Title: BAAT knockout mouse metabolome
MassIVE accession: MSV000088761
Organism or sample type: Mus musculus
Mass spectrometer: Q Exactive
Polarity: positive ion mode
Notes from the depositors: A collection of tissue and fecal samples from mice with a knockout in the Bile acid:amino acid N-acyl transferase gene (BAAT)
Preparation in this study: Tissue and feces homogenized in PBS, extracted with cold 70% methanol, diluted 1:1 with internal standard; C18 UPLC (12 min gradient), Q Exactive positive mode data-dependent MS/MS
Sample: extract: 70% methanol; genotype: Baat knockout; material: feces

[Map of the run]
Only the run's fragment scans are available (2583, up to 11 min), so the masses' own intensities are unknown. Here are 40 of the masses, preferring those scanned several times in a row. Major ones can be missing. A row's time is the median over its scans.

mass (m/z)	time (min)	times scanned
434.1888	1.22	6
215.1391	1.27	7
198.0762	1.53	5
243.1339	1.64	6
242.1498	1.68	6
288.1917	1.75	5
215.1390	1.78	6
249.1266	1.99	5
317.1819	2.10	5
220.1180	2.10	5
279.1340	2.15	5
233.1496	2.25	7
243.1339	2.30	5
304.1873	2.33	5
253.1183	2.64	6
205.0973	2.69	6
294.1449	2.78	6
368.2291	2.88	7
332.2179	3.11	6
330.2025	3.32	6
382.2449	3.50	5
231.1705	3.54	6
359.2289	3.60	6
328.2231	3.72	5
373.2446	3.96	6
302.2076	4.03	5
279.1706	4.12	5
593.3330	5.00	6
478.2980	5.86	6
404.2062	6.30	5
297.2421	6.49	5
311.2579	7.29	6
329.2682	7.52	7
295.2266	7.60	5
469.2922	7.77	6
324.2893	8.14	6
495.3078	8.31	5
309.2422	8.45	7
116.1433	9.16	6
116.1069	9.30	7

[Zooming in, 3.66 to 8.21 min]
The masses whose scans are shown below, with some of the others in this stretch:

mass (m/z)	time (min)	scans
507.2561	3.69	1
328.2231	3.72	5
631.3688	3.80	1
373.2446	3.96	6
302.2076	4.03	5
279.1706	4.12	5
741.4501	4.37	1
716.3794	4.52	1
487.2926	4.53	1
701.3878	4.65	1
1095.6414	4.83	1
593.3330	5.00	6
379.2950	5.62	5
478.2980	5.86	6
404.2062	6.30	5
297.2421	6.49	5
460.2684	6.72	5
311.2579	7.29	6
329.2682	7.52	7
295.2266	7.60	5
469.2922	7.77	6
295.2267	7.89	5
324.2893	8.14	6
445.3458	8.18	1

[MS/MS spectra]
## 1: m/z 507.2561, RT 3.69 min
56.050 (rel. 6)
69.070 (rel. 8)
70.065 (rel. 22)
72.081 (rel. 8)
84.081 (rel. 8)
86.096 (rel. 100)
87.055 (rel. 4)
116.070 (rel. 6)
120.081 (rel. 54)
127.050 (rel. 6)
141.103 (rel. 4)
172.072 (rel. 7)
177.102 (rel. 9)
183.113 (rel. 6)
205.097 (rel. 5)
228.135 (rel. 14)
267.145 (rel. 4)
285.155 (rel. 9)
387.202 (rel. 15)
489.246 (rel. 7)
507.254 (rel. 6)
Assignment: Candidate ion formulas, none certain: C23H35N6O7+, score 0.52. The first would be C23H34N6O7 as [M+H]+. Assuming C23H35N6O7+: assigned ions: 489.246 C23H33N6O6+, 387.202 C20H27N4O4+, 285.155 C12H21N4O4+, 267.145 C12H19N4O3+, 228.135 C10H18N3O3+, 205.097 C11H13N2O2+, 183.113 C9H15N2O2+, 177.102 C10H13N2O+, 172.072 C6H10N3O3+, 141.103 C7H13N2O+, 127.050 C5H7N2O2+, 120.081 C8H10N+, 116.070 C5H10NO2+, 87.055 C3H7N2O+, 86.096 C5H12N+, 84.081 C5H10N+, 72.081 C4H10N+, 70.065 C4H8N+, 69.070 C5H9+, 56.050 C3H6N+. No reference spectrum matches.

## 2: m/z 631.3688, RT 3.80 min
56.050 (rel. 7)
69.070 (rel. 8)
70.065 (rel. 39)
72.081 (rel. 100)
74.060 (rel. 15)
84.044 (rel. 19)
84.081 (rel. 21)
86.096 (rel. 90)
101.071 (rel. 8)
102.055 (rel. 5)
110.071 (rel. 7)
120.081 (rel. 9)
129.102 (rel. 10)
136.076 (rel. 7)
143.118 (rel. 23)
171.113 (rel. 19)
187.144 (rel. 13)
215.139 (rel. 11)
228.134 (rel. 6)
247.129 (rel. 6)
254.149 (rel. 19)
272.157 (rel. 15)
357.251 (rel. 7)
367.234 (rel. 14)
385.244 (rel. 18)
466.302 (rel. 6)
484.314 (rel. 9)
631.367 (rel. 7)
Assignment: Tentative composition C28H51N6O10+. Confidence 0.69.
Assigned peaks:
56.050 = C3H6N+
69.070 = C5H9+
70.065 = C4H8N+
72.081 = C4H10N+
74.060 = C3H8NO+
84.044 = C4H6NO+
84.081 = C5H10N+
86.096 = C5H12N+
101.071 = C4H9N2O+
102.055 = C4H8NO2+
110.071 = C5H8N3+
120.081 = C8H10N+
129.102 = C6H13N2O+
136.076 = C8H10NO+
143.118 = C7H15N2O+
171.113 = C8H15N2O2+
187.144 = C9H19N2O2+
215.139 = C10H19N2O3+
228.134 = C10H18N3O3+
247.129 = C10H19N2O5+
254.149 = C12H20N3O3+
272.157 = C7H22N5O6+
367.234 = C18H31N4O4+
631.367 = C28H51N6O10+ precursor

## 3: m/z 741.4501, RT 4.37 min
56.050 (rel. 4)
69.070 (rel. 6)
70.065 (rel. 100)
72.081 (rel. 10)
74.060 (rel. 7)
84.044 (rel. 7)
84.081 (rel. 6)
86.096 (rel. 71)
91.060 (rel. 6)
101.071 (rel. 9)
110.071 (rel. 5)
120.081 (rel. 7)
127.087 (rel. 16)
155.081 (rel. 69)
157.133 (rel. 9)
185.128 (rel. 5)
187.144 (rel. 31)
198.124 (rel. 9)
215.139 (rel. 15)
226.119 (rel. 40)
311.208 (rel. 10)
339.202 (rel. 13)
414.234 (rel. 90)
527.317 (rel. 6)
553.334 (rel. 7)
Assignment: Tentative composition C34H61N8O10+. Confidence 0.68.
Assigned peaks:
56.050 = C3H6N+
69.070 = C5H9+
70.065 = C4H8N+
72.081 = C4H10N+
74.060 = C3H8NO+
84.044 = C4H6NO+
84.081 = C5H10N+
86.096 = C5H12N+
101.071 = C4H9N2O+
110.071 = C5H8N3+
120.081 = C8H10N+
127.087 = C6H11N2O+
155.081 = C7H11N2O2+
157.133 = C8H17N2O+
185.128 = C9H17N2O2+
187.144 = C9H19N2O2+
198.124 = C9H16N3O2+
215.139 = C10H19N2O3+
226.119 = C10H16N3O3+
311.208 = C15H27N4O3+
527.317 = C24H43N6O7+
553.334 = C26H45N6O7+

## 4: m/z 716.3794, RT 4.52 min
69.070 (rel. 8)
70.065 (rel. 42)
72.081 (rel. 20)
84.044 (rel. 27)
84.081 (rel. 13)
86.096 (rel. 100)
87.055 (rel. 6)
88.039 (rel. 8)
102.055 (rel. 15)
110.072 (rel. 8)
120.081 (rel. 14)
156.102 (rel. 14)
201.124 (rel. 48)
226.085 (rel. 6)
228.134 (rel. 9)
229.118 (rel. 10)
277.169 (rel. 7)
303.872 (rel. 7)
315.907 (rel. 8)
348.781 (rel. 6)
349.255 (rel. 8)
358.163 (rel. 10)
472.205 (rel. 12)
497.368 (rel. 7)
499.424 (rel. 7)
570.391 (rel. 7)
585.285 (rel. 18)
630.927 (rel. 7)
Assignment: Ion C31H54N7O12+, likely [M+H]+ of C31H53N7O12; structure open. Confidence 0.88.
Assigned peaks:
69.070 = C5H9+
70.065 = C4H8N+
72.081 = C4H10N+
84.044 = C4H6NO+
84.081 = C5H10N+
86.096 = C5H12N+
87.055 = C3H7N2O+
88.039 = C3H6NO2+
102.055 = C4H8NO2+
110.072 = C5H8N3+
120.081 = C8H10N+
156.102 = C8H14NO2+
201.124 = C9H17N2O3+
228.134 = C10H18N3O3+
229.118 = C10H17N2O4+
277.169 = C19H21N2+
349.255 = C14H33N6O4+
358.163 = C16H20N7O3+

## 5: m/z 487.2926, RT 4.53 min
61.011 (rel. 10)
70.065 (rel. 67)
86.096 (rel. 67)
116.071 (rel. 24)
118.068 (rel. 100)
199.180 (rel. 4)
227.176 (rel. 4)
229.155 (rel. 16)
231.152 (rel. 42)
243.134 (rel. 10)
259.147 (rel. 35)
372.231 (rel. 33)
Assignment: Fragments with one fitting formula: 116.071 C5H10NO2+, 86.096 C5H12N+, 70.065 C4H8N+. No formula scored well. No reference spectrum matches.

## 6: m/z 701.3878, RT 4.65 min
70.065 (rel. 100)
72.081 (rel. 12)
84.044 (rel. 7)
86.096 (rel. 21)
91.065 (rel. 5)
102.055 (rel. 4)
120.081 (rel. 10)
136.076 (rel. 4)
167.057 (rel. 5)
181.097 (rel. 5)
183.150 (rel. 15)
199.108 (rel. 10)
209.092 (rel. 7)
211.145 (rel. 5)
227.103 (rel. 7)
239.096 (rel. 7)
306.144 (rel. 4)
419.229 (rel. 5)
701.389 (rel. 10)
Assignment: Fragments with one fitting formula: 120.081 C8H10N+, 86.096 C5H12N+, 84.044 C4H6NO+, 72.081 C4H10N+, 70.065 C4H8N+. Candidate ion formulas, none certain: C41H51F2N4O4+, score 0.33; C38H52F3N4O5+, score 0.23. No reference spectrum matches.

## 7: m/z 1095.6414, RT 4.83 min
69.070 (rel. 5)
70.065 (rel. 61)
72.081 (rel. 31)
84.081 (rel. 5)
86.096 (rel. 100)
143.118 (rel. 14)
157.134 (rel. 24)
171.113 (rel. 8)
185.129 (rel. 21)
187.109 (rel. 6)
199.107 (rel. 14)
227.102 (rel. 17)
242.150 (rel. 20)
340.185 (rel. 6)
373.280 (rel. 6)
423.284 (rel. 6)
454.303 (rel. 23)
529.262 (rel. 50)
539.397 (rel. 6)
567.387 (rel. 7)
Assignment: Tentative composition C50H87N12O15+. Confidence 0.74.
Assigned peaks:
69.070 = C5H9+
70.065 = C4H8N+
72.081 = C4H10N+
84.081 = C5H10N+
86.096 = C5H12N+
143.118 = C7H15N2O+
157.134 = C8H17N2O+
171.113 = C8H15N2O2+
185.129 = C9H17N2O2+
199.107 = C9H15N2O3+
227.102 = C10H15N2O4+
242.150 = C11H20N3O3+
373.280 = C18H37N4O4+

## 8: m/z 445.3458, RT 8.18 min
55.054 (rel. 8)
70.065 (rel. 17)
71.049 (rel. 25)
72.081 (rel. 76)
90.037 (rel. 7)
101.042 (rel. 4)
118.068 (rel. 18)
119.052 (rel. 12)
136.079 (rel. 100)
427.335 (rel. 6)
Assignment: Candidate ion formulas, none certain: C24H49N2O3S+, score 0.53. The first would be C24H48N2O3S as [M+H]+. Assuming C24H49N2O3S+: assigned product ions: 427.335 C24H47N2O2S+, 136.079 C5H14NOS+, 119.052 C5H11OS+, 118.068 C5H12NS+, 101.042 C5H9S+, 90.037 C3H8NS+, 72.081 C4H10N+, 71.049 C4H7O+, 70.065 C4H8N+, 55.054 C4H7+. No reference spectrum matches.

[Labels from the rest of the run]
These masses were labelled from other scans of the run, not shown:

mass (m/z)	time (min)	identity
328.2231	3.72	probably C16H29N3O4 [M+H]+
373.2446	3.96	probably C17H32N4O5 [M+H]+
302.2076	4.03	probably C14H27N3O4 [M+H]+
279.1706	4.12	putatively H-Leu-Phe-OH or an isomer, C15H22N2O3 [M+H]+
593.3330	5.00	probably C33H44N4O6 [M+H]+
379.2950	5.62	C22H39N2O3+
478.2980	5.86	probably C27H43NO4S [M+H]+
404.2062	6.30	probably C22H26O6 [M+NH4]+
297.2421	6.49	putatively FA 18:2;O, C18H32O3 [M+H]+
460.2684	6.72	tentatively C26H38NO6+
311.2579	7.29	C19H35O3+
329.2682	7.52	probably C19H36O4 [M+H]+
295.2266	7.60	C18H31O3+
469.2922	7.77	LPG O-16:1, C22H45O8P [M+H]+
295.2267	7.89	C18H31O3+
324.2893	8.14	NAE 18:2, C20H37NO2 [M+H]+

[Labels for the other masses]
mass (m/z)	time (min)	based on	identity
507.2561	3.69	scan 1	unlabelled
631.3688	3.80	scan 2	tentatively C28H51N6O10+
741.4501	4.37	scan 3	tentatively C34H61N8O10+
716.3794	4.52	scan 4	probably C31H53N7O12 [M+H]+
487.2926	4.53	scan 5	unlabelled
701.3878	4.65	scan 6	unlabelled
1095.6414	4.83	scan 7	tentatively C50H87N12O15+
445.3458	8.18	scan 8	unlabelled